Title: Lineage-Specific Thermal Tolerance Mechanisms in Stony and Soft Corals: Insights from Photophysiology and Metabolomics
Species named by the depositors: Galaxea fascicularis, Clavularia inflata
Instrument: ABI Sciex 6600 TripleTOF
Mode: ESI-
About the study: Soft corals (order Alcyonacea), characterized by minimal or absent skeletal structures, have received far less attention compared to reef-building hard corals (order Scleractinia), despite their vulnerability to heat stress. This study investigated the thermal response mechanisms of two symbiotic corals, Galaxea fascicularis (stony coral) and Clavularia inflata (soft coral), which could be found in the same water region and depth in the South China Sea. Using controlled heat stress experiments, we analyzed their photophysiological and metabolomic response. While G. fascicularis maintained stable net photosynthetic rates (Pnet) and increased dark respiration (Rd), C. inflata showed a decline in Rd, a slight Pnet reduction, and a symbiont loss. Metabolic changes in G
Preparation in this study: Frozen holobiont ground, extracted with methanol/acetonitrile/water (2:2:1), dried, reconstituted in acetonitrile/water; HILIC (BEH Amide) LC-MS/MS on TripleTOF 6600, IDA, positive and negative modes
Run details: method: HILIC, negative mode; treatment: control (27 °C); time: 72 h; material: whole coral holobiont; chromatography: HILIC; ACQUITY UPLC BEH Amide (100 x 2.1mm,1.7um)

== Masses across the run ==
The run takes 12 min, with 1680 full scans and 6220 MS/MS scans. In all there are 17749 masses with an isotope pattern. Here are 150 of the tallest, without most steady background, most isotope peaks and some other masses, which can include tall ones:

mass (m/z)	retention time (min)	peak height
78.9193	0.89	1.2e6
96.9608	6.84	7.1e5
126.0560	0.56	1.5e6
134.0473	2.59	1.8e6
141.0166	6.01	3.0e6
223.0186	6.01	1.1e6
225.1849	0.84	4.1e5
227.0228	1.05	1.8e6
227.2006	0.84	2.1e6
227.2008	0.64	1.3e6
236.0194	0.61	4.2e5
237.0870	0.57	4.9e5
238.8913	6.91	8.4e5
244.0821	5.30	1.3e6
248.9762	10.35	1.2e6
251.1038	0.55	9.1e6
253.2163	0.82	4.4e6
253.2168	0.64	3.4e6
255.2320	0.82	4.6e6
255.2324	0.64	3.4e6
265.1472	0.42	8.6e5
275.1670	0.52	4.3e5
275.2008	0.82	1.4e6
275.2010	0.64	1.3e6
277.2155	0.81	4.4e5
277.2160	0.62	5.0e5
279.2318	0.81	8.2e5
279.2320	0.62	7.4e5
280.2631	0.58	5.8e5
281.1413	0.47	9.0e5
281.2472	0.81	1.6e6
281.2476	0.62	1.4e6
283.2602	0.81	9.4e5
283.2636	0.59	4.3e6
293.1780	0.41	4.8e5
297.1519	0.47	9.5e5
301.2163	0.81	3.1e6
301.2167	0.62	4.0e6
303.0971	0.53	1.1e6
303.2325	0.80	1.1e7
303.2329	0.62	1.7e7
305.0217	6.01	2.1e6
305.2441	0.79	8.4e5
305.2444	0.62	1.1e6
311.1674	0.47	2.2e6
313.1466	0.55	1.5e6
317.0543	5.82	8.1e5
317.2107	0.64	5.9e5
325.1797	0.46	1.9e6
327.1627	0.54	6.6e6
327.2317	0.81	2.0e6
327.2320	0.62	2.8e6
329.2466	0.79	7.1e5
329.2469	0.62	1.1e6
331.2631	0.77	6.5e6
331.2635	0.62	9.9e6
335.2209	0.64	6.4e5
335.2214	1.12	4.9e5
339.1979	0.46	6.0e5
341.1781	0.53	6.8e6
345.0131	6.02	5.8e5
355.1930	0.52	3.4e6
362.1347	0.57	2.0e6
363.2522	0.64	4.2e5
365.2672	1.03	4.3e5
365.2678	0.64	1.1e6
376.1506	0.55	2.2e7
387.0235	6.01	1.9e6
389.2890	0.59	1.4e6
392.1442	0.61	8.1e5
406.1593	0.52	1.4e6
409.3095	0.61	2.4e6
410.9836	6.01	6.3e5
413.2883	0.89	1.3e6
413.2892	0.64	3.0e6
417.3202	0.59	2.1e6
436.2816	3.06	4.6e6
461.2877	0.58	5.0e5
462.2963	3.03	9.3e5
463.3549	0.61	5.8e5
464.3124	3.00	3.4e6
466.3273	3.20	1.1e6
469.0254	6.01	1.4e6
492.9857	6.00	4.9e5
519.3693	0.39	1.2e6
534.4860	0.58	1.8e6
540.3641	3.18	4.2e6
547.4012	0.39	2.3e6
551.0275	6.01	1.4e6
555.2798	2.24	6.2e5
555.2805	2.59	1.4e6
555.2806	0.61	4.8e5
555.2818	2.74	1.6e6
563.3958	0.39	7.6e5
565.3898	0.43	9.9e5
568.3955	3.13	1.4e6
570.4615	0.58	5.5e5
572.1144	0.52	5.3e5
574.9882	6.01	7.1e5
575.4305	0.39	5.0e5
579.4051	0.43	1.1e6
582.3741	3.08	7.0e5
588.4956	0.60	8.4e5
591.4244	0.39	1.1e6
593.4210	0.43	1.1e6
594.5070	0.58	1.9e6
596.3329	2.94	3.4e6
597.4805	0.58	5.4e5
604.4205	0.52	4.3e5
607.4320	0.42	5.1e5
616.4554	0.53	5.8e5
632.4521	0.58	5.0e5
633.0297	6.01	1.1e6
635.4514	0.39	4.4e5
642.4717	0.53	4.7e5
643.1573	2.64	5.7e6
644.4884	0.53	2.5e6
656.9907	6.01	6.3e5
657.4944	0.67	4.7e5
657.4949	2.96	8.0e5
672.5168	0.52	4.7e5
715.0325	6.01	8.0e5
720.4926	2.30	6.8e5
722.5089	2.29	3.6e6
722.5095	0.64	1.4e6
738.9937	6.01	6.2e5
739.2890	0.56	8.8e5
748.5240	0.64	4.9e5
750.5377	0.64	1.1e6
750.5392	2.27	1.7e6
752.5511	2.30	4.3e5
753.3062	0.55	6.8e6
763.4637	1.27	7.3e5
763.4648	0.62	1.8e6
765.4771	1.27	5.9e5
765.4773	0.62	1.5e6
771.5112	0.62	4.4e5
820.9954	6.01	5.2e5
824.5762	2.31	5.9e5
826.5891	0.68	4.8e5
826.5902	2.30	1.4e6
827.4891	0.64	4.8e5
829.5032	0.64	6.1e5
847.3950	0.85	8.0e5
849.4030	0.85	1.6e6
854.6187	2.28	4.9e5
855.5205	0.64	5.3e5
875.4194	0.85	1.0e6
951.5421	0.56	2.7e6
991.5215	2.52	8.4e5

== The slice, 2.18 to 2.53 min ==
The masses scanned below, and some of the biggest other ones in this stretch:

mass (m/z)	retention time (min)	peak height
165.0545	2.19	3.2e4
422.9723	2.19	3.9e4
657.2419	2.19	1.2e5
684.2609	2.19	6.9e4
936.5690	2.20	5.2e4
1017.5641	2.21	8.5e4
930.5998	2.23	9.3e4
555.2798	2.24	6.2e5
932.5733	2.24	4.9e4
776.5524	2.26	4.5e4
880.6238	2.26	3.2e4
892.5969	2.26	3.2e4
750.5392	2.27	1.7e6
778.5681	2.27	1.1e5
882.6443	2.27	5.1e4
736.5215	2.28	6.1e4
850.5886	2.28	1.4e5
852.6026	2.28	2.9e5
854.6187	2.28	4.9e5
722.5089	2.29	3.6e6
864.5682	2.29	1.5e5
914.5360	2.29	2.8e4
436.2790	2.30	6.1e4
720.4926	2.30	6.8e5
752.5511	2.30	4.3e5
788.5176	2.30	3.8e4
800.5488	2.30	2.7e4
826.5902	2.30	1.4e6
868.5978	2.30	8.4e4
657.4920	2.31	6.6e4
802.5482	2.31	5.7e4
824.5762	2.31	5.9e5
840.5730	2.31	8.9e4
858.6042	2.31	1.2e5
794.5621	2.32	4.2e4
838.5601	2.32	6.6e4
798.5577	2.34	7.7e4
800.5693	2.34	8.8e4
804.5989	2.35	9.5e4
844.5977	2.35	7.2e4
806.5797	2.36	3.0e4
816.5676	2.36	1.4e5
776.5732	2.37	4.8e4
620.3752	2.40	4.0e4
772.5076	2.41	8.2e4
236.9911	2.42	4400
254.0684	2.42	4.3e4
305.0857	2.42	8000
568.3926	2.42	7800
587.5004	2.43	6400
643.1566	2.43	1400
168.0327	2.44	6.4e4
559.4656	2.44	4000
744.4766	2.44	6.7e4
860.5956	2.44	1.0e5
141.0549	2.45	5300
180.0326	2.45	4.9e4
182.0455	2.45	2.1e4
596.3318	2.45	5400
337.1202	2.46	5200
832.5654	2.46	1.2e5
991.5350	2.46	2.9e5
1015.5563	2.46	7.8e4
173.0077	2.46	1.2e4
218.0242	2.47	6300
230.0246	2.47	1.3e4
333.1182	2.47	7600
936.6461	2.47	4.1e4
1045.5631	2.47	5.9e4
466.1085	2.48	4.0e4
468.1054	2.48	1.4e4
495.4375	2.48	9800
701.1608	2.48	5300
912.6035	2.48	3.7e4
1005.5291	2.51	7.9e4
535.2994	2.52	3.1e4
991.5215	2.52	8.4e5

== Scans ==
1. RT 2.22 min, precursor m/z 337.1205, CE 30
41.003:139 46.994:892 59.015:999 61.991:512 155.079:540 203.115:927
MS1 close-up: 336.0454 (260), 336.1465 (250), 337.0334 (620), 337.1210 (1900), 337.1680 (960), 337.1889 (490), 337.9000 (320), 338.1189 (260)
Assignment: Small ions: 59.015 C2H3O2-, 41.003 C2HO-. No formula scored well. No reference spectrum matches. The spectrum may be mixed.

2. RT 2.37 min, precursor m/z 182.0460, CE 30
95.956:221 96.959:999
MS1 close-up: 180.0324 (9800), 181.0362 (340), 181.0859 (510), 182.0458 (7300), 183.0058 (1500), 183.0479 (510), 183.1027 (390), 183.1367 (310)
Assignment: Ion formula probably C5H12NO4S-.
Peak assignments: 96.959 HO4S- (loss of C5H11N)

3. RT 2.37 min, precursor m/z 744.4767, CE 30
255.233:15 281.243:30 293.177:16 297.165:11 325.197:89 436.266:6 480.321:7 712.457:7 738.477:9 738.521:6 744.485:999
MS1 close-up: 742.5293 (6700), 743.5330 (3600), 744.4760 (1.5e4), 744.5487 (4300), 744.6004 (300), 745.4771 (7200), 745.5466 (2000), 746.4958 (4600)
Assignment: Ion formula probably C39H71NO10P-. A better scan would help confirm this.
Peak assignments: 255.233 C16H31O2- | 293.177 C17H25O4- | 297.165 C23H21- | 325.197 C25H25- | 712.457 C38H67NO9P- (loss of CH4O) | 744.485 C39H71NO10P- (precursor)
Candidates for C39H72NO10P [M-H]-, with the chance of each: 0.27 CCCCCCCCCCCCCCC=COC(COC(=O)CC=CCC1C(O)CC(O)C1C=CC(O)CCCCC)COP(=O)(O)OCCN | 0.06 CCCCCCCCCCCCCCC=COCC(COP(=O)(O)OCCN)OC(=O)CC=CCC1C(O)CC(O)C1C=CC(O)CCCCC | 0.67 something else

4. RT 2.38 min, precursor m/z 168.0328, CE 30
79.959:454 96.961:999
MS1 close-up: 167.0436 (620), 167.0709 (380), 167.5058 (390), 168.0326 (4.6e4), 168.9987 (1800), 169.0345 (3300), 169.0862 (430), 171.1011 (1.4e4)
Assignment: Likely formula C4H11NO4S ([M-H]-, ion C4H10NO4S-).
Peak assignments: 96.961 HO4S- (loss of C4H9N)

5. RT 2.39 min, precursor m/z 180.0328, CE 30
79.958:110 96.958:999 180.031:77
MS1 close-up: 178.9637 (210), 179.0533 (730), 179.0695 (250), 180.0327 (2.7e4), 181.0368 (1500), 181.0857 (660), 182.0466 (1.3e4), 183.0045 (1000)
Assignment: Ion formula probably C5H10NO4S-. A better scan would help confirm this. Much of the strong signal is not assigned to this ion.

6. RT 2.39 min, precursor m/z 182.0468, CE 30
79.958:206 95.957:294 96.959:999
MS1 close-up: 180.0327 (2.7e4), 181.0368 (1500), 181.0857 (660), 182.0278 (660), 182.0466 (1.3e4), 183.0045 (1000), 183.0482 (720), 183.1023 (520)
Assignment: Ion formula probably C5H12NO4S-.
Peak assignments: 96.959 HO4S- (loss of C5H11N)

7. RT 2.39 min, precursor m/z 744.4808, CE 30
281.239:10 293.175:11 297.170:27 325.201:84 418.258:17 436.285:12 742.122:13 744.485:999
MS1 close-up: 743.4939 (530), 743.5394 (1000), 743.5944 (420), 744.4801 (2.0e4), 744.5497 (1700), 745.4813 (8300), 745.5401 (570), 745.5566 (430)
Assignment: Likely formula C39H72NO10P ([M-H]-, ion C39H71NO10P-). A better scan would help confirm this.
Peak assignments: 293.175 C17H25O4- | 297.170 C16H25O5- | 325.201 C18H29O5- | 436.285 C21H43NO6P- | 744.485 C39H71NO10P- (precursor)
Candidates for C39H72NO10P [M-H]-, with the chance of each: 0.33 CCCCCCCCCCCCCCC=COCC(COP(=O)(O)OCCN)OC(=O)CC=CCC1C(O)CC(O)C1C=CC(O)CCCCC | 0.30 CCCCCCCCCCCCCCC=COC(COC(=O)CC=CCC1C(O)CC(O)C1C=CC(O)CCCCC)COP(=O)(O)OCCN | 0.37 something else

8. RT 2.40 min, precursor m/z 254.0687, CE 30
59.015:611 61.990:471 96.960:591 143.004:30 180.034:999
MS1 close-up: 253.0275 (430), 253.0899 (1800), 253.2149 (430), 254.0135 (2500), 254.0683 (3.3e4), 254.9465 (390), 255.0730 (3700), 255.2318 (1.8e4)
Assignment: Ion formula probably C8H16NO6S-. Another ion of the same compound would help confirm this.
Peak assignments: 59.015 C2H3O2- (loss of C6H13NO4S) | 96.960 HO4S- (loss of C8H15NO2) | 180.034 C5H10NO4S- (loss of C3H6O2)

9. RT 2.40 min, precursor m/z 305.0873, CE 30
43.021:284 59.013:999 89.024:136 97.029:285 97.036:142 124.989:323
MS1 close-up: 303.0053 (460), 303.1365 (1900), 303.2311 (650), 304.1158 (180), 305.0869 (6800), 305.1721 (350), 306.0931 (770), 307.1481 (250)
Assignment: Ion formula probably C12H17O9-.
Peak assignments: 43.021 C2H3O- | 59.013 C2H3O2- | 89.024 C3H5O3- | 97.029 C5H5O2-

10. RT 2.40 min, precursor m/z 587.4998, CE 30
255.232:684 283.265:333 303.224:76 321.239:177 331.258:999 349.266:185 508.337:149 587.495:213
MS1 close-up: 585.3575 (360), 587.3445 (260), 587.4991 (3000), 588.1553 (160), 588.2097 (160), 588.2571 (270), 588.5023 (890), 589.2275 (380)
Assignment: Ion formula probably C38H67O4-. A better scan would help confirm this.

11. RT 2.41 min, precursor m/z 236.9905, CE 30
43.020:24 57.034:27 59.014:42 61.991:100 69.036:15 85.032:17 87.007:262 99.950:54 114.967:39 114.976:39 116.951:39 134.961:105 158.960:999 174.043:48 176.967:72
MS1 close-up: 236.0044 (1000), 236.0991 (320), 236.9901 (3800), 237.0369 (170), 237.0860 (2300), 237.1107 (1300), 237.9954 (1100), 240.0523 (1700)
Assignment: Likely inorganic or metal-containing ion.

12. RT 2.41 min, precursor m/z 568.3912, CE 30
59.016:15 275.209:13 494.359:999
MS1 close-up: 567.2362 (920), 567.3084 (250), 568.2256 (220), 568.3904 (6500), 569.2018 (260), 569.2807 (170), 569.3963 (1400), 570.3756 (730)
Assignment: Likely formula C26H56NO6P ([M+CH3COO]-, ion C28H59NO8P-). Likely class: Glycerophospholipids.
Peak assignments: 494.359 C25H53NO6P- (loss of C3H6O2)

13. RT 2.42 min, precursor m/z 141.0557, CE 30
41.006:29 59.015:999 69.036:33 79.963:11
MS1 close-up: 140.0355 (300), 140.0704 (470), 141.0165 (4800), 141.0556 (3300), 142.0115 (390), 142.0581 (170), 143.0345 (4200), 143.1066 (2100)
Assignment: Likely formula C7H10O3 ([M-H]-, ion C7H9O3-). The spectrum may be mixed.
Peak assignments: 59.015 C2H3O2- (loss of C5H6O)

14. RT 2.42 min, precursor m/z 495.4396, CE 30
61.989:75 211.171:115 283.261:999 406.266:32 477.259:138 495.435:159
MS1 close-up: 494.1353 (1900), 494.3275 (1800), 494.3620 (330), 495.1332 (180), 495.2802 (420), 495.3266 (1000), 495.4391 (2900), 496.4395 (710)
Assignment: Likely formula C31H60O4 ([M-H]-, ion C31H59O4-). Likely class: Fatty Acyls.
Peak assignments: 211.171 C13H23O2- | 283.261 C18H35O2-
Candidates for C31H60O4 [M-H]-, with the chance of each: 0.45 7-octadecanoyloxytridecanoic acid, CCCCCCCCCCCCCCCCCC(=O)OC(CCCCCC)CCCCCC(=O)O | 0.11 3-octadecanoyloxytridecanoic acid, CCCCCCCCCCCCCCCCCC(=O)OC(CCCCCCCCCC)CC(=O)O | 0.44 something else

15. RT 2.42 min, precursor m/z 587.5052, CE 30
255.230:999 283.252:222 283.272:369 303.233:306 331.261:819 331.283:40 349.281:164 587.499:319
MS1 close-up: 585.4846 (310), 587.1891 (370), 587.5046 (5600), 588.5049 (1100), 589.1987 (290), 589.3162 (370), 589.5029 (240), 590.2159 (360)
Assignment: Likely formula C38H68O4 ([M-H]-, ion C38H67O4-).
Peak assignments: 255.230 C16H31O2- | 303.233 C20H31O2- | 331.261 C22H35O2- | 587.499 C38H67O4- (precursor)

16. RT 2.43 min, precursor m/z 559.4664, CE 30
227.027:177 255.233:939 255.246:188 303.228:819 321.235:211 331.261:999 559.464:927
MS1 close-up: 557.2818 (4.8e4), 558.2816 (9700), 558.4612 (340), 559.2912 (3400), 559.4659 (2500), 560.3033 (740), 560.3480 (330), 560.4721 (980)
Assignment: The ion is C36H63O4-. A better scan would help confirm this. The spectrum may be mixed.
Peak assignments: 255.233 C16H31O2- | 331.261 C22H35O2-

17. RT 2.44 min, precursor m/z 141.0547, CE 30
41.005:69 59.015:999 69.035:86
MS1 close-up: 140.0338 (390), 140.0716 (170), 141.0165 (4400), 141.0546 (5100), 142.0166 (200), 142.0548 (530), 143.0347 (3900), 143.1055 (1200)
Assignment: Likely formula C7H10O3 ([M-H]-, ion C7H9O3-).
Peak assignments: 41.005 C2HO- (loss of C5H8O2) | 59.015 C2H3O2- (loss of C5H6O) | 69.035 C4H5O- (loss of C3H4O2)

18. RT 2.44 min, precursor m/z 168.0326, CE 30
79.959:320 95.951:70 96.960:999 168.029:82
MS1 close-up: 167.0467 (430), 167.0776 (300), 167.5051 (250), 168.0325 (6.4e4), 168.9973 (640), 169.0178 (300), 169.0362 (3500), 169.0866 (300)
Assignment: Likely formula C4H11NO4S ([M-H]-, ion C4H10NO4S-).
Peak assignments: 96.960 HO4S- (loss of C4H9N)
Candidates for C4H11NO4S [M-H]-, with the chance of each: 0.18 [2-(dimethylamino)ethoxy]sulfonic acid, CN(C)CCOS(=O)(=O)O | 0.07 2-(ethylamino)ethyl hydrogen sulfate, CCNCCOS(=O)(=O)O | 0.03 (2-amino-2-methylpropyl) hydrogen sulfate, CC(C)(N)COS(=O)(=O)O | 0.72 something else

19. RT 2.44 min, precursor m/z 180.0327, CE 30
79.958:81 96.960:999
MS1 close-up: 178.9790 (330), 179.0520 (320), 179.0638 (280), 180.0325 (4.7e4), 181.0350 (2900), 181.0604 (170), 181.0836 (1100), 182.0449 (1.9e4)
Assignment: Ion formula probably C5H10NO4S-. A better scan would help confirm this.
Peak assignments: 96.960 HO4S- (loss of C5H9N)

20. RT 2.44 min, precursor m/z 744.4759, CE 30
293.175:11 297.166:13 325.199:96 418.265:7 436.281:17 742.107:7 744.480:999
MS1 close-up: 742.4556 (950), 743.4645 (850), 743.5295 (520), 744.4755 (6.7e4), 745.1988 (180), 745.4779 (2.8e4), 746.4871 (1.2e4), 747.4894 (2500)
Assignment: Tentatively CCCCCCCCCCCCCCC=COCC(COP(=O)(O)OCCN)OC(=O)CC=CCC1C(O)CC(O)C1C=CC(O)CCCCC or a related isomer (C39H72NO10P, [M-H]-). Likely class: Glycerophospholipids.
Peak assignments: 293.175 C17H25O4- | 297.166 C23H21- | 436.281 C21H43NO6P- | 744.480 C39H71NO10P- (precursor)
Candidates for C39H72NO10P [M-H]-, with the chance of each: 0.40 CCCCCCCCCCCCCCC=COCC(COP(=O)(O)OCCN)OC(=O)CC=CCC1C(O)CC(O)C1C=CC(O)CCCCC | 0.37 CCCCCCCCCCCCCCC=COC(COC(=O)CC=CCC1C(O)CC(O)C1C=CC(O)CCCCC)COP(=O)(O)OCCN | 0.23 something else

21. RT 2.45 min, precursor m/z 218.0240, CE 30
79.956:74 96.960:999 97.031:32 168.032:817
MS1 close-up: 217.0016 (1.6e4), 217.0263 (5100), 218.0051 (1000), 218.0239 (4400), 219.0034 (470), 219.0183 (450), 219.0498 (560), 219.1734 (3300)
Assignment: Likely formula C5H13NO4S ([M+Cl]-, ion C5H13ClNO4S-). Another ion of the same compound would help confirm this.
Peak assignments: 96.960 HO4S- (loss of C5H12ClN) | 168.032 C4H10NO4S- (loss of CH3Cl)

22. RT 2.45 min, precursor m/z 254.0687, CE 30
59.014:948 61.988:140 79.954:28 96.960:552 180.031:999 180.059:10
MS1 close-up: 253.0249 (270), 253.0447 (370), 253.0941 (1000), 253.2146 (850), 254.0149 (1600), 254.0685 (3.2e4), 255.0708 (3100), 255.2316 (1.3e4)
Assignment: Ion formula probably C8H16NO6S-. Another ion of the same compound would help confirm this.
Peak assignments: 59.014 C2H3O2- (loss of C6H13NO4S) | 96.960 HO4S- (loss of C8H15NO2) | 180.031 C5H10NO4S- (loss of C3H6O2)

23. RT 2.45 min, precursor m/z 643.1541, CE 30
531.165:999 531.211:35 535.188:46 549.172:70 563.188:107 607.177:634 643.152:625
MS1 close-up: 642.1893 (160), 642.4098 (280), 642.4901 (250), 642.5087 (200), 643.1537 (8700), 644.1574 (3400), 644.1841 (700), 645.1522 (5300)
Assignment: Precursor loses HCl to 607.177, HPO3 to 563.188. Tentative formulas, best first: C32H32ClO12- 0.16. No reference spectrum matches.

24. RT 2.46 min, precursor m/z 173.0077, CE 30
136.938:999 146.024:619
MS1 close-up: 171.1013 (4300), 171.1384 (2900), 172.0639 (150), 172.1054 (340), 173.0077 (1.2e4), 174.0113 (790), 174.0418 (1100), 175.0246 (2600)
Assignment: The ion is C6H5O6-. A better scan would help confirm this. Much of the strong signal is not assigned to this ion.

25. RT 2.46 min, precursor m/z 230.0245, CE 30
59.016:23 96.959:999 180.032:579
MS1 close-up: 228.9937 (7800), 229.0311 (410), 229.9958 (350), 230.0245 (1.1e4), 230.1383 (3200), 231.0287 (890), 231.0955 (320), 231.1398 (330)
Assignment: Ion formula probably C6H13ClNO4S-. Another ion of the same compound would help confirm this.
Peak assignments: 96.959 HO4S- (loss of C6H12ClN) | 180.032 C5H10NO4S- (loss of CH3Cl)

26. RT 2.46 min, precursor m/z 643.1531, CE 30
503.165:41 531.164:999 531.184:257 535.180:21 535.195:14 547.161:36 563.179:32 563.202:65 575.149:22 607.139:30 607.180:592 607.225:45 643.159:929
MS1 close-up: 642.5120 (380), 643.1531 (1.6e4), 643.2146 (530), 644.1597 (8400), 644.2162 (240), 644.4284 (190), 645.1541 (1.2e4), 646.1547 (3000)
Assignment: Precursor loses HCl to 607.180. Tentative formulas, best first: C32H32ClO12- 0.15; C27H32ClN2O14- 0.11. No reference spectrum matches.

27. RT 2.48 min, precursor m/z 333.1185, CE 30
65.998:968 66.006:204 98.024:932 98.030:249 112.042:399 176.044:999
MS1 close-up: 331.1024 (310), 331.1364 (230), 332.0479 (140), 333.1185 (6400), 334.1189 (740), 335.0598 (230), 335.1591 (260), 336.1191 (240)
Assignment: Small ions: 112.042 C5H6NO2-. Tentative formulas, best first: C13H22N2O6P- 0.19. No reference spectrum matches.

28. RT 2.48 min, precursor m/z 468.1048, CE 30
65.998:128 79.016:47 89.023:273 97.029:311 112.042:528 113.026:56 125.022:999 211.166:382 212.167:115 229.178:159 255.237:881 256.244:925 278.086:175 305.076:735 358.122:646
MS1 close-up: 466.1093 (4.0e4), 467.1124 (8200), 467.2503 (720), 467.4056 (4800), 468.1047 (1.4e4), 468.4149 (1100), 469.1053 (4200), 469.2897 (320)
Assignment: Small ions: 113.026 C5H5O3-, 112.042 C5H6NO2-, 89.023 C3H5O3-. Possible markers: 89.023 (lactate). No formula scored well. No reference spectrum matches.

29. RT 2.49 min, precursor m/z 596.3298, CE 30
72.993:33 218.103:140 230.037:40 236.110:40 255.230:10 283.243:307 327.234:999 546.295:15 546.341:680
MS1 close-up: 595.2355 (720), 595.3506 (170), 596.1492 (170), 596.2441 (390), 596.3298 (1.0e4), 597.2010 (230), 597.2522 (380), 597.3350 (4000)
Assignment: Tentatively LDGCC 22:6, CCC=CCC=CCC=CCC=CCC=CCC=CCCC(=O)OCC(O)COC(OCC[N+](C)(C)C)C(=O)[O-] or a related isomer (C32H51NO7, [M+Cl]-).
Peak assignments: 218.103 C9H16NO5- | 236.110 C16H14NO- | 283.243 C21H31- | 327.234 C22H31O2- | 546.341 C31H48NO7- (loss of CH3Cl)

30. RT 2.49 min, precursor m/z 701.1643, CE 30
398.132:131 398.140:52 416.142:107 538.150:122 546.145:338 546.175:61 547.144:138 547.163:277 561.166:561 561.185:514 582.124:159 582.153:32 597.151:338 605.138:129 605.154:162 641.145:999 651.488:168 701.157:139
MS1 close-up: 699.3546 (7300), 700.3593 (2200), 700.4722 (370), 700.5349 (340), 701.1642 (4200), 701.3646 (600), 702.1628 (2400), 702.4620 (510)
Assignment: Precursor loses C2H4O2 to 641.145. Tentative formulas, best first: C40H29O12- 0.33. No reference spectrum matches.

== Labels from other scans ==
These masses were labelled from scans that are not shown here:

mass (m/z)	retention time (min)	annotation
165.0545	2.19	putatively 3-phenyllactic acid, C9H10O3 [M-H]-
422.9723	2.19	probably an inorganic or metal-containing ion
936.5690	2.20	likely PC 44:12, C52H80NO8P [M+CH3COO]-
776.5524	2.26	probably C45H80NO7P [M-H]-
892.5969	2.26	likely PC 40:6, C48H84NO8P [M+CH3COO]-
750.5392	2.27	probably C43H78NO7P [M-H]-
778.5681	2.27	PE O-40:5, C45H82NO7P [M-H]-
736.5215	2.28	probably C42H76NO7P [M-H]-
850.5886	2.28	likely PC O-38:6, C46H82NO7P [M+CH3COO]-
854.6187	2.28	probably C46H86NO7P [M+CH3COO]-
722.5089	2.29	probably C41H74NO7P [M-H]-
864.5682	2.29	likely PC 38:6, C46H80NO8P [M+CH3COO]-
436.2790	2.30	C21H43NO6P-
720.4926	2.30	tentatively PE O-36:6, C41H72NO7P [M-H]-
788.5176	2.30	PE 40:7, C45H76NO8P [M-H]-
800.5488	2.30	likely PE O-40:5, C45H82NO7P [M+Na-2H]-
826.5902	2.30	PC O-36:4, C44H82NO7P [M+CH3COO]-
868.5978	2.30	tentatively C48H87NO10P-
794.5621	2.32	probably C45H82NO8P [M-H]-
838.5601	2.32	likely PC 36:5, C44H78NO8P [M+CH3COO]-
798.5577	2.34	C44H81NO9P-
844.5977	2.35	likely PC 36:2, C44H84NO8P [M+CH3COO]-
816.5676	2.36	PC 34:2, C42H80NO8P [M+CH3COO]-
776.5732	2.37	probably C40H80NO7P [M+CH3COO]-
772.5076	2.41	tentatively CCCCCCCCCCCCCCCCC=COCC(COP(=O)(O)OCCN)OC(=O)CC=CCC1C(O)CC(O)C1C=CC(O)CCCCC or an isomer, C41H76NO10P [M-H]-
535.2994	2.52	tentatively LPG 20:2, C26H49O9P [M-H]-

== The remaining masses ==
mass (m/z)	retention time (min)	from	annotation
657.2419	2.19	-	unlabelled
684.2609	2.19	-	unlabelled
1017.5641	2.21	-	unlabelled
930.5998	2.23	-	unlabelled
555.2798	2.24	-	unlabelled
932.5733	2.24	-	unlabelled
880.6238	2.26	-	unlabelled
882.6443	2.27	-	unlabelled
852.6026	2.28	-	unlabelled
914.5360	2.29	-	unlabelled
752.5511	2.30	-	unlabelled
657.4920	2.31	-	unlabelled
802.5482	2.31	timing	probably [M+Cl]- of the molecule that gives 826.5902 (PC O-36:4)
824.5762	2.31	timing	probably [M+HCOO]- of the molecule that gives 800.5488 (likely PE O-40:5)
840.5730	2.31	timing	probably [M+HCOO]- of the molecule that gives 794.5621 (C45H82NO8P)
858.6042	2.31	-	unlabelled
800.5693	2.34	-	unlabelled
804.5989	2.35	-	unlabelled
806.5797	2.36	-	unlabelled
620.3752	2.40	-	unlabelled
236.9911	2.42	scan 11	probably an inorganic or metal-containing ion
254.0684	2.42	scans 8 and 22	tentatively C8H16NO6S-
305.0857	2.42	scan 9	tentatively C12H17O9-
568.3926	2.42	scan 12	probably C26H56NO6P [M+CH3COO]-
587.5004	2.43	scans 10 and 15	probably C38H68O4 [M-H]-
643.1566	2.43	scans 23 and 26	unlabelled
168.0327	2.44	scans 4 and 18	probably C4H11NO4S [M-H]-
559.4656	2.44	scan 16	probably C36H63O4- (the spectrum may be mixed)
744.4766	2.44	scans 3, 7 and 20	tentatively CCCCCCCCCCCCCCC=COCC(COP(=O)(O)OCCN)OC(=O)CC=CCC1C(O)CC(O)C1C=CC(O)CCCCC or an isomer, C39H72NO10P [M-H]-
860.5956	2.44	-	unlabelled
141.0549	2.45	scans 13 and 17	probably C7H10O3 [M-H]- (the spectrum may be mixed)
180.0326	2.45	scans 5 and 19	tentatively C5H10NO4S- (the spectrum may be mixed)
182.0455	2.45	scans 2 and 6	tentatively C5H12NO4S-
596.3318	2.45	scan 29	tentatively LDGCC 22:6 or an isomer, C32H51NO7 [M+Cl]-
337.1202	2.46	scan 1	unlabelled
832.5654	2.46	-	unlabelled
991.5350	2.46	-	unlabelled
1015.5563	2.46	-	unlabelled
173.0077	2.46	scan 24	probably C6H5O6- (the spectrum may be mixed)
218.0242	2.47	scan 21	probably C5H13NO4S [M+Cl]-
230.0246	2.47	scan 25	tentatively C6H13ClNO4S-
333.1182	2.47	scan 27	unlabelled
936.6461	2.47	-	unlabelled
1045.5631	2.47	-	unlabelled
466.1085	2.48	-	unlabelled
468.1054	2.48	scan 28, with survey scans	probably an isotope peak of 466.1085
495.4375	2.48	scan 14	probably C31H60O4 [M-H]-
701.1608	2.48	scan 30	unlabelled
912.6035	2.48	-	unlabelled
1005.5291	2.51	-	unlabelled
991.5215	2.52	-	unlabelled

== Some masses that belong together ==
- At 2.30 min, 2 masses probably come from one molecule, PC O-36:4 (C44H82NO7P): 826.5902 [M+CH3COO]- and 802.5482 [M+Cl]-.
- At 2.30 min, 2 masses probably come from one molecule, likely PE O-40:5 (C45H82NO7P): 800.5488 [M+Na-2H]- and 824.5762 [M+HCOO]-.
- At 2.32 min, 2 masses probably come from one molecule, C45H82NO8P: 794.5621 [M-H]- and 840.5730 [M+HCOO]-.